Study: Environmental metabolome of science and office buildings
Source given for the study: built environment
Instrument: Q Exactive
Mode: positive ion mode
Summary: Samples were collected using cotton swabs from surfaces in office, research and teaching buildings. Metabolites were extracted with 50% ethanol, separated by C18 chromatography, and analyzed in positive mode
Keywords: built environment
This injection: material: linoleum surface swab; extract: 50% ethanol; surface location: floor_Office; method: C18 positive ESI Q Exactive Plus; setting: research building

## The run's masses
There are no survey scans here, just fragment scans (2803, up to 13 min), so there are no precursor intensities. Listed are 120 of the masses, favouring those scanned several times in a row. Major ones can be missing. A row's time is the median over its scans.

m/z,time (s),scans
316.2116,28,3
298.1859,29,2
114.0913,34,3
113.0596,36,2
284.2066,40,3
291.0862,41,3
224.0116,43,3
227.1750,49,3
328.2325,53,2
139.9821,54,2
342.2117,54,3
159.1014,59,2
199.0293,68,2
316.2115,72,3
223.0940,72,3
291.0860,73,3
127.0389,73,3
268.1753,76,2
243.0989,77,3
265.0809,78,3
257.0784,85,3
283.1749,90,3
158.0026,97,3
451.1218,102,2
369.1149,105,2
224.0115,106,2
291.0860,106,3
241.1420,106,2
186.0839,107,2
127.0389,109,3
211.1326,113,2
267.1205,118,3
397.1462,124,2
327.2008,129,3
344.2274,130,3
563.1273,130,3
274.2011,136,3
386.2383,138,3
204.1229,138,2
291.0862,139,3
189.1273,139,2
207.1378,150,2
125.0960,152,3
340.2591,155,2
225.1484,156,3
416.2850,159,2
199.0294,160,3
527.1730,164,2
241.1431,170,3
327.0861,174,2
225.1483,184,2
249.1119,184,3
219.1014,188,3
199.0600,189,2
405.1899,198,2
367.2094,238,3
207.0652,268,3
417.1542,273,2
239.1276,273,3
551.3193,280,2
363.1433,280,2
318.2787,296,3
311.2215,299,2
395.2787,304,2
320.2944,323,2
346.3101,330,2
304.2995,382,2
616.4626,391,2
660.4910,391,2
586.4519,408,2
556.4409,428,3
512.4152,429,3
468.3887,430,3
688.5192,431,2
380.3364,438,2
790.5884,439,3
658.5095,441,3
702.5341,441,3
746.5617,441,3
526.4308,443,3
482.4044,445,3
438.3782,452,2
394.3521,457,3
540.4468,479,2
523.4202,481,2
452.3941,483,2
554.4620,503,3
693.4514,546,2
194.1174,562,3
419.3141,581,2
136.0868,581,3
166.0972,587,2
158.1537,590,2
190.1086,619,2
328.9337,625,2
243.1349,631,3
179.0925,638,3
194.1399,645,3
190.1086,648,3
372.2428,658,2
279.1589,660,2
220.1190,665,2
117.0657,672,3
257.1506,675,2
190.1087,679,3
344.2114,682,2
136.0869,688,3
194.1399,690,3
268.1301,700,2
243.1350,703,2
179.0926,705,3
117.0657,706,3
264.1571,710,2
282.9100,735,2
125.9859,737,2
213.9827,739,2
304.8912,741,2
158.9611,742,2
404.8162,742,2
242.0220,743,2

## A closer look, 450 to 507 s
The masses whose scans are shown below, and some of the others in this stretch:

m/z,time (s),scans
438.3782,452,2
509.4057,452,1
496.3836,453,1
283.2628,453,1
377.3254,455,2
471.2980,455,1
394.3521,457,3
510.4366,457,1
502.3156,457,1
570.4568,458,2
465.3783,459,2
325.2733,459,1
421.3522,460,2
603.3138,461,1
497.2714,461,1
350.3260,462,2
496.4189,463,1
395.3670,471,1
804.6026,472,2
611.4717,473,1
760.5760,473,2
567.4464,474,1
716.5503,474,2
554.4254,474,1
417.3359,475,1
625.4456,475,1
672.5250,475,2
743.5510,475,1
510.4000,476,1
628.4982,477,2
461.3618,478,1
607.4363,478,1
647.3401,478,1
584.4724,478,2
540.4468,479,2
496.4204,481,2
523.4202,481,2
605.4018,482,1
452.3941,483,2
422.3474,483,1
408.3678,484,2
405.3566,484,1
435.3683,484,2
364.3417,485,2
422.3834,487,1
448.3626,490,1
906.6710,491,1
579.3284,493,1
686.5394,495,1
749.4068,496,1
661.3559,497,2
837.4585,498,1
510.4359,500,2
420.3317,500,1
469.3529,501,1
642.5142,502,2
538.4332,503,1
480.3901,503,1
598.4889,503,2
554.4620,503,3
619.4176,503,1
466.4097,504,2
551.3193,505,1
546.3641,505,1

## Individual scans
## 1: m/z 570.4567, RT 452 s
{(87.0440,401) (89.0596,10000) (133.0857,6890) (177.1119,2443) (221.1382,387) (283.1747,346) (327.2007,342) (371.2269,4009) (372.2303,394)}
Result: C29H64NO9+; most likely C29H60O9 as [M+NH4]+. No structure assigned. Likely class: Organooxygen compounds.
Peaks:
87.0440 C4H7O2+
89.0596 C4H9O2+
133.0857 C6H13O3+
177.1119 C8H17O4+
371.2269 C16H35O9+
Candidates for C29H60O9 [M+NH4]+, with the chance of each:
CCCCCCCCCCCC(C)OCCOCCOCCOCCOCCOCCOCCOCCO 0.26
CCCCCCCCCCCCCOCCOCCOCCOCCOCCOCCOCCOCCO 0.14
CCCCCCCCCCC(CC)OCCOCCOCCOCCOCCOCCOCCOCCO (in silico) 0.04
CCCCCCC(CCCCCC)OCCOCCOCCOCCOCCOCCOCCOCCO (in silico) 0.03
not listed 0.53

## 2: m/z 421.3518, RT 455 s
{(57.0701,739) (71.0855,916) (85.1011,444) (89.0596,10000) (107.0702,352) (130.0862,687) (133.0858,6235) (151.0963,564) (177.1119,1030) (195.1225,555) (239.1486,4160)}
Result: C23H49O6+; most likely C23H48O6 as [M+H]+. No structure assigned.
Peaks:
57.0701 C4H9+
71.0855 C5H11+
85.1011 C6H13+
151.0963 C6H15O4+
195.1225 C8H19O5+
239.1486 C10H23O6+
Candidates for C23H48O6 [M+H]+, with the chance of each:
2-[2-[2-[2-(2-tridecoxyethoxy)ethoxy]ethoxy]ethoxy]ethanol, CCCCCCCCCCCCCOCCOCCOCCOCCOCCO 0.46
CC(C)CC(C)CC(C)CC(C)COCCOCCOCCOCCOCCO 0.04
CC(C)CC(C)CCCC(C)CCOCCOCCOCCOCCOCCO 0.03
not listed 0.47

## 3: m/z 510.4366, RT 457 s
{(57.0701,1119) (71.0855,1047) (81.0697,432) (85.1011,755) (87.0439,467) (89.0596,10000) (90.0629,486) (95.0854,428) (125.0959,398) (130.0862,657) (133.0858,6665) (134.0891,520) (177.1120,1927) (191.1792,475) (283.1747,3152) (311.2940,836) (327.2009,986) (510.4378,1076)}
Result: C27H60NO7+; most likely C27H56O7 as [M+NH4]+. No structure assigned.
Peaks:
57.0701 C4H9+
71.0855 C5H11+
81.0697 C6H9+
85.1011 C6H13+
87.0439 C4H7O2+
95.0854 C7H11+
191.1792 C14H23+
283.1747 C12H27O7+
510.4378 precursor
Candidates for C27H56O7 [M+NH4]+, with the chance of each:
CCCCCCCCCCCCCCCOCCOCCOCCOCCOCCOCCO 0.50
not listed 0.50

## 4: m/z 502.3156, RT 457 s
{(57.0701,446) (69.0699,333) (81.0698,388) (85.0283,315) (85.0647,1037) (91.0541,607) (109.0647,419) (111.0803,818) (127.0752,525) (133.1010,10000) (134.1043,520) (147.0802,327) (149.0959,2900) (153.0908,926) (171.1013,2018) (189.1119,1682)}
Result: Level 3: C29H40O6 | [M+NH4]+ | CCCc1ccc(C2OC(C(O)CO)C3OC(c4ccc(CCC)cc4)OC(CCC)C3O2)cc1 or isomer.
Peaks:
85.0647 C5H9O+
91.0541 C7H7+
109.0647 C7H9O+
133.1010 C10H13+
147.0802 C10H11O+
149.0959 C10H13O+
153.0908 C9H13O2+
171.1013 C9H15O3+
189.1119 C9H17O4+

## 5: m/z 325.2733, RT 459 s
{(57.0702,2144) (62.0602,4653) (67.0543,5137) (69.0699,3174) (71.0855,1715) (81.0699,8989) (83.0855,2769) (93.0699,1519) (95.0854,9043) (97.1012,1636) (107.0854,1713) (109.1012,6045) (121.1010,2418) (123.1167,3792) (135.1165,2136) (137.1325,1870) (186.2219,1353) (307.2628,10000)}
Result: Ion formula C20H37O3+; adduct and structure open.
Peaks:
57.0702 C4H9+
67.0543 C5H7+
69.0699 C5H9+
71.0855 C5H11+
81.0699 C6H9+
83.0855 C6H11+
93.0699 C7H9+
95.0854 C7H11+
97.1012 C7H13+
107.0854 C8H11+
109.1012 C8H13+
121.1010 C9H13+
123.1167 C9H15+
135.1165 C10H15+
137.1325 C10H17+
307.2628 C20H35O2+ (loss of H2O)

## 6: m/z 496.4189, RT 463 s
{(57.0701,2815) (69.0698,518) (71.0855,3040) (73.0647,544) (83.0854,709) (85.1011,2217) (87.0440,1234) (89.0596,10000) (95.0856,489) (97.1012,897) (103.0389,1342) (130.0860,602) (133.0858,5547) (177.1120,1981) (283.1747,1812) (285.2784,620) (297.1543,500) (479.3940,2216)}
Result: C26H58NO7+; most likely C26H54O7 as [M+NH4]+. No structure assigned. Likely class: Organooxygen compounds.
Peaks:
57.0701 C4H9+
69.0698 C5H9+
71.0855 C5H11+
73.0647 C4H9O+
83.0854 C6H11+
85.1011 C6H13+
87.0440 C4H7O2+
95.0856 C7H11+
97.1012 C7H13+
103.0389 C4H7O3+
283.1747 C12H27O7+
479.3940 C26H55O7+ (loss of NH3)
Candidates for C26H54O7 [M+NH4]+, with the chance of each:
3,6,9,12,15,18-Hexaoxadotriacontan-1-ol, CCCCCCCCCCCCCCOCCOCCOCCOCCOCCOCCO 0.48
not listed 0.52

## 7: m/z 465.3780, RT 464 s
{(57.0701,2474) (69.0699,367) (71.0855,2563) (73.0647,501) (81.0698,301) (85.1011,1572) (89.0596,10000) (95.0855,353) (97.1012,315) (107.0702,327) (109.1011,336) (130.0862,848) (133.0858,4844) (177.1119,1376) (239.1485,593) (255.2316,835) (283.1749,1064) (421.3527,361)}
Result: C25H53O7+; most likely C25H52O7 as [M+H]+. No structure assigned.
Peaks:
57.0701 C4H9+
71.0855 C5H11+
73.0647 C4H9O+
85.1011 C6H13+
239.1485 C10H23O6+
255.2316 C16H31O2+
283.1749 C12H27O7+

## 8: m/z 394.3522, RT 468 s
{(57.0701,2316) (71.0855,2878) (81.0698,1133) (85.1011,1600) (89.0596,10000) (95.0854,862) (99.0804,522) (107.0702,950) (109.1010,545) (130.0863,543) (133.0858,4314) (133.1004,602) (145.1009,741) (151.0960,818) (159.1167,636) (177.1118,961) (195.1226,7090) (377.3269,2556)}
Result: C21H48NO5+; most likely C21H44O5 as [M+NH4]+. No structure assigned.
Peaks:
57.0701 C4H9+
71.0855 C5H11+
81.0698 C6H9+
85.1011 C6H13+
95.0854 C7H11+
99.0804 C6H11O+
107.0702 C4H11O3+
109.1010 C8H13+
133.1004 C10H13+
145.1009 C11H13+
151.0960 C6H15O4+
159.1167 C12H15+
195.1226 C8H19O5+
377.3269 C21H45O5+ (loss of NH3)

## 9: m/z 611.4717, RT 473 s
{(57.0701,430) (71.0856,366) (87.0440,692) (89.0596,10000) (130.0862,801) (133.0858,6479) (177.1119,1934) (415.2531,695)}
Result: C32H67O10+; most likely C32H66O10 as [M+H]+. No structure assigned.
Peaks:
57.0701 C4H9+
87.0440 C4H7O2+
89.0596 C4H9O2+
133.0858 C6H13O3+
177.1119 C8H17O4+
415.2531 C18H39O10+
Candidates for C32H66O10 [M+H]+, with the chance of each:
CCCCCCCCCCCCCCOCCOCCOCCOCCOCCOCCOCCOCCOCCO 0.28
not listed 0.72

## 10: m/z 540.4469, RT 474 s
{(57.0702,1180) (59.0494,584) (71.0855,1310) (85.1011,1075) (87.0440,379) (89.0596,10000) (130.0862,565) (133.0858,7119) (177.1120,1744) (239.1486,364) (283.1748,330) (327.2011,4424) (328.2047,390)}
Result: Tentatively CCCCCCCCCCCCCCOCCOCCOCCOCCOCCOCCOCCO or a related isomer (C28H58O8, [M+NH4]+).
Peaks:
57.0702 C4H9+
59.0494 C3H7O+
71.0855 C5H11+
85.1011 C6H13+
327.2011 C14H31O8+

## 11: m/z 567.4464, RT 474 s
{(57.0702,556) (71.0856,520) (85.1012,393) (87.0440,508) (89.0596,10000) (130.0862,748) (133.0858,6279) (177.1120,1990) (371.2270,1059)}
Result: C30H63O9+; most likely C30H62O9 as [M+H]+. No structure assigned.
Peaks:
57.0702 C4H9+
71.0856 C5H11+
87.0440 C4H7O2+
89.0596 C4H9O2+
133.0858 C6H13O3+
177.1120 C8H17O4+
371.2270 C16H35O9+

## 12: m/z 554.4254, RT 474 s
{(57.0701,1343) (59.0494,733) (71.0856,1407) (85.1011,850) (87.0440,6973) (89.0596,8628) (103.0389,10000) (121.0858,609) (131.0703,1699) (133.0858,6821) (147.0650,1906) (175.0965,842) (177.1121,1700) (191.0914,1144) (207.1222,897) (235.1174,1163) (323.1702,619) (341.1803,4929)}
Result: C28H60NO9+; most likely C28H56O9 as [M+NH4]+. No structure assigned.
Peaks:
57.0701 C4H9+
59.0494 C3H7O+
71.0856 C5H11+
85.1011 C6H13+
87.0440 C4H7O2+
89.0596 C4H9O2+
103.0389 C4H7O3+
121.0858 C5H13O3+
131.0703 C6H11O3+
133.0858 C6H13O3+
147.0650 C6H11O4+
175.0965 C8H15O4+
177.1121 C8H17O4+
191.0914 C8H15O5+
207.1222 C9H19O5+
235.1174 C10H19O6+
341.1803 C14H29O9+

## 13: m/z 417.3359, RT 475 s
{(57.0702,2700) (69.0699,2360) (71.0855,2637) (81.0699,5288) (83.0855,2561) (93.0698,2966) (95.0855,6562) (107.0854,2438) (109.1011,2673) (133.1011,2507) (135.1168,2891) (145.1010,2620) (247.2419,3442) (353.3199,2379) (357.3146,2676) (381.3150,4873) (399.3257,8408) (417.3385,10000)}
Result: Level 3: related to the [M+H-H2O]+ ion of cholestan-6-oxo-3,5-diol (LMST01010126), CC(C)CCCC(C)C1CCC2C3CC(=O)C4(O)CC(O)CCC4(C)C3CCC12C, with +O (+15.9949 Da). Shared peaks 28, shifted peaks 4. That gives C27H45O3+. The formula is firmer than the structure.
Peaks:
57.0702 C4H9+
69.0699 C5H9+
71.0855 C5H11+
81.0699 C6H9+
83.0855 C6H11+
93.0698 C7H9+
95.0855 C7H11+
107.0854 C8H11+
109.1011 C8H13+
133.1011 C10H13+
135.1168 C10H15+
145.1010 C11H13+
381.3150 C27H41O+ (loss of 2 H2O)
399.3257 C27H43O2+ (loss of H2O)
417.3385 precursor

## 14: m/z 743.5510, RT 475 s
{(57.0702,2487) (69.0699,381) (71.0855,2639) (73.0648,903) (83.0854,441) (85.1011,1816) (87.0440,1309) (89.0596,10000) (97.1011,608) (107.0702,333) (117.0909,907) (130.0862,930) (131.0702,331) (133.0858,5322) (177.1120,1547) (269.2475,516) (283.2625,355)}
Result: Ion formula C38H79O13+; adduct and structure open. Likely class: Organooxygen compounds.
Peaks:
57.0702 C4H9+
71.0855 C5H11+
73.0648 C4H9O+
83.0854 C6H11+
85.1011 C6H13+
87.0440 C4H7O2+
89.0596 C4H9O2+
97.1011 C7H13+
117.0909 C6H13O2+
133.0858 C6H13O3+
177.1120 C8H17O4+
269.2475 C17H33O2+

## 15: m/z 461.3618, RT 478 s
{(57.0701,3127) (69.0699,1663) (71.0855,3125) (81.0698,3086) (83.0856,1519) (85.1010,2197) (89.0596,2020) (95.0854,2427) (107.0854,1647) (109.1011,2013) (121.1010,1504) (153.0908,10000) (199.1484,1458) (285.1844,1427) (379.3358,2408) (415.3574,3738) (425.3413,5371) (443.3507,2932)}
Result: Ion formula C29H49O4+; adduct and structure open. Likely class: Steroids and steroid derivatives.
Peaks:
57.0701 C4H9+
69.0699 C5H9+
71.0855 C5H11+
81.0698 C6H9+
83.0856 C6H11+
85.1010 C6H13+
95.0854 C7H11+
107.0854 C8H11+
109.1011 C8H13+
121.1010 C9H13+
153.0908 C9H13O2+
199.1484 C15H19+
379.3358 C28H43+
415.3574 C28H47O2+ (loss of CH2O2)
425.3413 C29H45O2+ (loss of 2 H2O)
443.3507 C29H47O3+ (loss of H2O)

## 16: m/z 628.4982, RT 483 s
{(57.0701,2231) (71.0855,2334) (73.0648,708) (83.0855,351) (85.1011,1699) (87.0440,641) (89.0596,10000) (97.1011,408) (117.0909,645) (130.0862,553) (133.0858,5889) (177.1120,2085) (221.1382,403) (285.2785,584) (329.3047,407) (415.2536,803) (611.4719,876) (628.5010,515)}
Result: Comes out with scan 9, and together they fit one molecule, C32H66O10, as [M+H]+ there and [M+NH4]+ here. So this ion is probably C32H70NO10+.
Peaks:
57.0701 C4H9+
71.0855 C5H11+
73.0648 C4H9O+
85.1011 C6H13+
87.0440 C4H7O2+
89.0596 C4H9O2+
97.1011 C7H13+
117.0909 C6H13O2+
133.0858 C6H13O3+
177.1120 C8H17O4+
221.1382 C10H21O5+
285.2785 C18H37O2+
329.3047 C20H41O3+
415.2536 C18H39O10+
611.4719 C32H67O10+ (loss of NH3)
628.5010 precursor

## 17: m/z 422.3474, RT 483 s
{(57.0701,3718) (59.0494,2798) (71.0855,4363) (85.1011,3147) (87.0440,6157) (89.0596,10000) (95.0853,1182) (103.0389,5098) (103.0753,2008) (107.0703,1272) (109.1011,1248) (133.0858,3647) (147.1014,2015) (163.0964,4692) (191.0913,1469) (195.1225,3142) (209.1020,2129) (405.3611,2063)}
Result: C22H48NO6+; most likely C22H44O6 as [M+NH4]+. No structure assigned.
Peaks:
57.0701 C4H9+
59.0494 C3H7O+
71.0855 C5H11+
85.1011 C6H13+
87.0440 C4H7O2+
95.0853 C7H11+
103.0389 C4H7O3+
103.0753 C5H11O2+
107.0703 C4H11O3+
109.1011 C8H13+
147.1014 C7H15O3+
163.0964 C7H15O4+
191.0913 C8H15O5+
195.1225 C8H19O5+
209.1020 C8H17O6+

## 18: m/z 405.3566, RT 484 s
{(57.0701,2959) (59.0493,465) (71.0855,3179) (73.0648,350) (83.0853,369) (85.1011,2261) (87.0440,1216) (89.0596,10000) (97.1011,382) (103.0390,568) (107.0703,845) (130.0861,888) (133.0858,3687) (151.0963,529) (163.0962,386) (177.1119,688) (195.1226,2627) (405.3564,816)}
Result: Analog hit: 3,6,9,12-Tetraoxatetracosan-1-ol | CCCCCCCCCCCCOCCOCCOCCOCCO | [M+H]+ | delta +42.0470 | +C3H6. 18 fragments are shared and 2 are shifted. That gives C23H48O5 ([M+H]+). Likely change: C3H6 more (longer chain). The scaffold is a hypothesis.
Peaks:
57.0701 C4H9+
71.0855 C5H11+
73.0648 C4H9O+
83.0853 C6H11+
85.1011 C6H13+
87.0440 C4H7O2+
97.1011 C7H13+
107.0703 C4H11O3+
151.0963 C6H15O4+
195.1226 C8H19O5+
405.3564 precursor

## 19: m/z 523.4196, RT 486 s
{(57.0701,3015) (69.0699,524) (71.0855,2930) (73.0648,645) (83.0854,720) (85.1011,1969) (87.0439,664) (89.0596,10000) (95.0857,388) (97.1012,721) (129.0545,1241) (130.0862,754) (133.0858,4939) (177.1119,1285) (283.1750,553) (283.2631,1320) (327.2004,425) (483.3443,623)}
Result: This mass peaks at the same time as that of scan 10, and together they fit one molecule, C28H58O8, as [M+NH4]+ there and [M+H]+ here. That would make the ion C28H59O8+.
Peaks:
57.0701 C4H9+
69.0699 C5H9+
71.0855 C5H11+
73.0648 C4H9O+
83.0854 C6H11+
85.1011 C6H13+
87.0439 C4H7O2+
97.1012 C7H13+
129.0545 C6H9O3+
283.1750 C12H27O7+
283.2631 C18H35O2+
327.2004 C14H31O8+
Candidates for C28H58O8 [M+H]+, with the chance of each:
CCCCCCCCCCCCCCOCCOCCOCCOCCOCCOCCOCCO 0.48
CCCCCCCCCCCC(C)COCCOCCOCCOCCOCCOCCOCCO (in silico) 0.03
not listed 0.49

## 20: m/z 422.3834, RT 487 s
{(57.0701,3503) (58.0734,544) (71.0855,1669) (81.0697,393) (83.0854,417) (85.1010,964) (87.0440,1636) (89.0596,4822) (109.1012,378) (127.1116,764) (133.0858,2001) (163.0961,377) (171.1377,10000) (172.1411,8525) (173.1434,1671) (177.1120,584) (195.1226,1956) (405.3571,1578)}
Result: Elutes with scan 18, and the two masses fit one molecule, C23H48O5, as [M+H]+ there and [M+NH4]+ here. That would make the ion C23H52NO5+.
Peaks:
57.0701 C4H9+
71.0855 C5H11+
83.0854 C6H11+
85.1010 C6H13+
87.0440 C4H7O2+
127.1116 C8H15O+
171.1377 C10H19O2+
195.1226 C8H19O5+
405.3571 C23H49O5+ (loss of NH3)
Candidates for C23H48O5 [M+NH4]+, with the chance of each:
2-[2-[2-(2-pentadecoxyethoxy)ethoxy]ethoxy]ethanol, CCCCCCCCCCCCCCCOCCOCCOCCOCCO 0.39
not listed 0.61

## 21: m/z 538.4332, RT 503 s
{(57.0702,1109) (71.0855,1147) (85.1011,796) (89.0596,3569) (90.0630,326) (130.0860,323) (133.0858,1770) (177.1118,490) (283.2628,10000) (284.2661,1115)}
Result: Tentatively CCCCCCCCCCCCCCCC(=O)OCCOCCOCCOCCOCCOCCO or a related isomer (C28H56O8, [M+NH4]+).
Peaks:
57.0702 C4H9+
71.0855 C5H11+
85.1011 C6H13+
283.2628 C18H35O2+

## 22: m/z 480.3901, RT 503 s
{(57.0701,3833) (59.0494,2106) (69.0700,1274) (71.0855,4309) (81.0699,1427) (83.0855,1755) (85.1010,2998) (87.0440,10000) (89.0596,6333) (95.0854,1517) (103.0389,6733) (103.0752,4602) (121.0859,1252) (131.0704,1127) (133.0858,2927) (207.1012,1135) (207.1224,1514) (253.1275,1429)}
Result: C25H54NO7+; most likely C25H50O7 as [M+NH4]+. No structure assigned. A better scan would help confirm this.
Peaks:
57.0701 C4H9+
59.0494 C3H7O+
69.0700 C5H9+
71.0855 C5H11+
81.0699 C6H9+
83.0855 C6H11+
85.1010 C6H13+
87.0440 C4H7O2+
95.0854 C7H11+
103.0389 C4H7O3+
103.0752 C5H11O2+
121.0859 C5H13O3+
131.0704 C6H11O3+
207.1012 C12H15O3+
207.1224 C9H19O5+
253.1275 C10H21O7+
Candidates for C25H50O7 [M+NH4]+, with the chance of each:
CCCCCCCCCCCCCOCCOCCOCCOCCOCCC(=O)OC 0.16
not listed 0.84

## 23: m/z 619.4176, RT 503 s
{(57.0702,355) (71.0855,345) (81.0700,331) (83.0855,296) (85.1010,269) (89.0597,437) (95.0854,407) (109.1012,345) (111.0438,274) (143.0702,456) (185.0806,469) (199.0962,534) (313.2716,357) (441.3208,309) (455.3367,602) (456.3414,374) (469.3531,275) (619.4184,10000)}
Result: Low-mass fragments fit 143.0702 C7H11O3+, 111.0438 C6H7O2+, 109.1012 C8H13+, 95.0854 C7H11+, 89.0597 C4H9O2+, 85.1010 C6H13+, 83.0855 C6H11+, 81.0700 C6H9+, 71.0855 C5H11+, 57.0702 C4H9+. Tentative formulas, best first: C34H60NaO8+, score 0.17. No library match.

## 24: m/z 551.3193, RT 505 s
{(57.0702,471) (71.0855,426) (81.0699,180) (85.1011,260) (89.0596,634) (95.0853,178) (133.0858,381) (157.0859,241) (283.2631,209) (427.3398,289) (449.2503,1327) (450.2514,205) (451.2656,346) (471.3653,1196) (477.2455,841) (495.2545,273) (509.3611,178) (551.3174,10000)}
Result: Ion formula probably C28H48NaO9+.
Peaks:
57.0702 C4H9+
71.0855 C5H11+
81.0699 C6H9+
85.1011 C6H13+
89.0596 C4H9O2+
95.0853 C7H11+
133.0858 C6H13O3+
157.0859 C8H13O3+
283.2631 C18H35O2+
449.2503 C23H38NaO7+
451.2656 C23H40NaO7+
477.2455 C24H38NaO8+ (loss of C4H10O)
495.2545 C24H40NaO9+ (loss of C4H8)
551.3174 precursor

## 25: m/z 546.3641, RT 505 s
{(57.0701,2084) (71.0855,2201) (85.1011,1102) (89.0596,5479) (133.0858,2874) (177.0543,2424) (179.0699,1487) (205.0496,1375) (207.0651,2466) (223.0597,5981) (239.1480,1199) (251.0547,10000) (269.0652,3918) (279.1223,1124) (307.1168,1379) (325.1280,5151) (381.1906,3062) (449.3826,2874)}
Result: Ion formula probably C25H56NO9S+. A better scan would help confirm this.

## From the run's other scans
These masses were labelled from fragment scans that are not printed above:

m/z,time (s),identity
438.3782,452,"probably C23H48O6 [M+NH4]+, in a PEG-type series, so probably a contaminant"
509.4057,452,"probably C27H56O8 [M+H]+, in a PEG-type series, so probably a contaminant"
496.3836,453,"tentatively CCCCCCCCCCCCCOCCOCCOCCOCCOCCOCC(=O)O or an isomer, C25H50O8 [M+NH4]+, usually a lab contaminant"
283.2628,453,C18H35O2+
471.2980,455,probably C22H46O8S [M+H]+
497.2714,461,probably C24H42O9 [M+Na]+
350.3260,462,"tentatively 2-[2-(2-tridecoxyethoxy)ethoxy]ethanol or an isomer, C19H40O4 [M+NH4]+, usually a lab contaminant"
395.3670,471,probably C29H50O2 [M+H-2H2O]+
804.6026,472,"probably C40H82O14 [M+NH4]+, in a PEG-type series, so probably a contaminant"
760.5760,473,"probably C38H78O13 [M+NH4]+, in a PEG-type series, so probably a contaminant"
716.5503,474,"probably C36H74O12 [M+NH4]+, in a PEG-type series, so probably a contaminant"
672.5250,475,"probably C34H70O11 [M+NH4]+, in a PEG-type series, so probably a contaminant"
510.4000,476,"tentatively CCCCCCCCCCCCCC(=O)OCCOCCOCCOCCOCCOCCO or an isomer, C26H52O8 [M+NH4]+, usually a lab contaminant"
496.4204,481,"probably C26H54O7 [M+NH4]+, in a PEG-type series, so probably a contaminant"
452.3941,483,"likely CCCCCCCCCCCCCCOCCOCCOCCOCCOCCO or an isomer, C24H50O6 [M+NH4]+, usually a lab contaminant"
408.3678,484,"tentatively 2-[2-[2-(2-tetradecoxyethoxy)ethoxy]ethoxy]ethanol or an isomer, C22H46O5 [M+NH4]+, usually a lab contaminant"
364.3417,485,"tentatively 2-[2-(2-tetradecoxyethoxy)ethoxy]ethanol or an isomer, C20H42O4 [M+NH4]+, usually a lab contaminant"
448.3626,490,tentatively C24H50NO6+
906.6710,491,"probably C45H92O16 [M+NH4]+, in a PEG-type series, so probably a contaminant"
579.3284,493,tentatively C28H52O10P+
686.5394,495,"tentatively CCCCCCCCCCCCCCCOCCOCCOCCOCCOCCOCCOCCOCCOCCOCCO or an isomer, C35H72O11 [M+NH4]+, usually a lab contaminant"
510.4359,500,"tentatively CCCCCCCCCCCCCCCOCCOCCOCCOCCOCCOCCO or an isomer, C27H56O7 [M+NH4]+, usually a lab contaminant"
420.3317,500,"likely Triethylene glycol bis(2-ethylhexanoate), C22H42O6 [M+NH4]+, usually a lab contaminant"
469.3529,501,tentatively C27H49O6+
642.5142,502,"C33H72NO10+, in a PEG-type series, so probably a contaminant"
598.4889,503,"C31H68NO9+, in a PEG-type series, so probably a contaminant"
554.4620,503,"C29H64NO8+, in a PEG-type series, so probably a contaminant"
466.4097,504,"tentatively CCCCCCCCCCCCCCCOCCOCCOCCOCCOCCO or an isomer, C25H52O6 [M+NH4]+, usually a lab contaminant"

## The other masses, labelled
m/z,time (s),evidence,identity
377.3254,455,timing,"probably [M+H]+ of the molecule that gives 394.3521 (C21H44O5), in a PEG-type series, so probably a contaminant"
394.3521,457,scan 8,"probably C21H44O5 [M+NH4]+, in a PEG-type series, so probably a contaminant"
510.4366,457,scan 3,probably C27H56O7 [M+NH4]+
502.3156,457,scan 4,"tentatively CCCc1ccc(C2OC(C(O)CO)C3OC(c4ccc(CCC)cc4)OC(CCC)C3O2)cc1 or an isomer, C29H40O6 [M+NH4]+"
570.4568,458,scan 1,"probably C29H60O9 [M+NH4]+, in a PEG-type series, so probably a contaminant"
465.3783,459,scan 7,"probably C25H52O7 [M+H]+, in a PEG-type series, so probably a contaminant"
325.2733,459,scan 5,C20H37O3+
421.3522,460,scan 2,"probably C23H48O6 [M+H]+, in a PEG-type series, so probably a contaminant"
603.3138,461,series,"probably a PEG-type polymer or detergent, in a series 44.026 Da apart in neutral mass"
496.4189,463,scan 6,"probably C26H54O7 [M+NH4]+, in a PEG-type series, so probably a contaminant"
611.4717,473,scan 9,"probably C32H66O10 [M+H]+, in a PEG-type series, so probably a contaminant"
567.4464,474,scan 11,"probably C30H62O9 [M+H]+, in a PEG-type series, so probably a contaminant"
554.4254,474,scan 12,"probably C28H56O9 [M+NH4]+, in a PEG-type series, so probably a contaminant"
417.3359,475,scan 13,C27H45O3+
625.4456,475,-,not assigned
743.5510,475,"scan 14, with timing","probably [M+H]+ of the molecule that gives 760.5760 (C38H78O13), in a PEG-type series, so probably a contaminant"
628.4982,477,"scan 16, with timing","probably [M+NH4]+ of the molecule that gives 611.4717 (C32H66O10), in a PEG-type series, so probably a contaminant"
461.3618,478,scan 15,C29H49O4+
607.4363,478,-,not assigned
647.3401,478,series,"probably a PEG-type polymer or detergent, in a series 44.026 Da apart in neutral mass"
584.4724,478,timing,"probably [M+NH4]+ of the molecule that gives 567.4464 (C30H62O9), in a PEG-type series, so probably a contaminant"
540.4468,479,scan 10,"tentatively CCCCCCCCCCCCCCOCCOCCOCCOCCOCCOCCOCCO or an isomer, C28H58O8 [M+NH4]+, usually a lab contaminant"
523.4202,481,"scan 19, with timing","probably [M+H]+ of the molecule that gives 540.4468 (tentatively CCCCCCCCCCCCCCOCCOCCOCCOCCOCCOCCOCCO or an isomer), usually a lab contaminant"
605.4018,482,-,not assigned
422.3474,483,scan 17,"probably C22H44O6 [M+NH4]+, in a PEG-type series, so probably a contaminant"
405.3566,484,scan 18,probably C23H48O5 [M+H]+
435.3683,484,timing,"probably [M+H]+ of the molecule that gives 452.3941 (likely CCCCCCCCCCCCCCOCCOCCOCCOCCOCCO or an isomer), usually a lab contaminant"
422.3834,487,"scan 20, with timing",probably [M+NH4]+ of the molecule that gives 405.3566 (C23H48O5)
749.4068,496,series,"probably a PEG-type polymer or detergent, in a series 44.026 Da apart in neutral mass"
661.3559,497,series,"probably a PEG-type polymer or detergent, in a series 44.026 Da apart in neutral mass"
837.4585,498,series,"probably a PEG-type polymer or detergent, in a series 44.026 Da apart in neutral mass"
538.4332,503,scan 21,"tentatively CCCCCCCCCCCCCCCC(=O)OCCOCCOCCOCCOCCOCCO or an isomer, C28H56O8 [M+NH4]+, usually a lab contaminant"
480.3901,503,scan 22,probably C25H50O7 [M+NH4]+
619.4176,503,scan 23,not assigned
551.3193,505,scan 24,tentatively C28H48NaO9+
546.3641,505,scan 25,tentatively C25H56NO9S+

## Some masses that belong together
- At 457 s, 2 masses probably come from one molecule, C21H44O5, in a PEG-type series, so probably a contaminant: 394.3521 [M+NH4]+ and 377.3254 [M+H]+.
- At 473 s, 2 masses probably come from one molecule, C32H66O10, in a PEG-type series, so probably a contaminant: 611.4717 [M+H]+ and 628.4982 [M+NH4]+.
- At 473 s, 2 masses probably come from one molecule, C38H78O13, in a PEG-type series, so probably a contaminant: 760.5760 [M+NH4]+ and 743.5510 [M+H]+.
- At 474 s, 2 masses probably come from one molecule, C30H62O9, in a PEG-type series, so probably a contaminant: 567.4464 [M+H]+ and 584.4724 [M+NH4]+.
- At 479 s, 2 masses probably come from one molecule, tentatively CCCCCCCCCCCCCCOCCOCCOCCOCCOCCOCCOCCO or an isomer (C28H58O8), usually a lab contaminant: 540.4468 [M+NH4]+ and 523.4202 [M+H]+.
- At 483 s, 2 masses probably come from one molecule, likely CCCCCCCCCCCCCCOCCOCCOCCOCCOCCO or an isomer (C24H50O6), usually a lab contaminant: 452.3941 [M+NH4]+ and 435.3683 [M+H]+.
- At 484 s, 2 masses probably come from one molecule, C23H48O5: 405.3566 [M+H]+ and 422.3834 [M+NH4]+.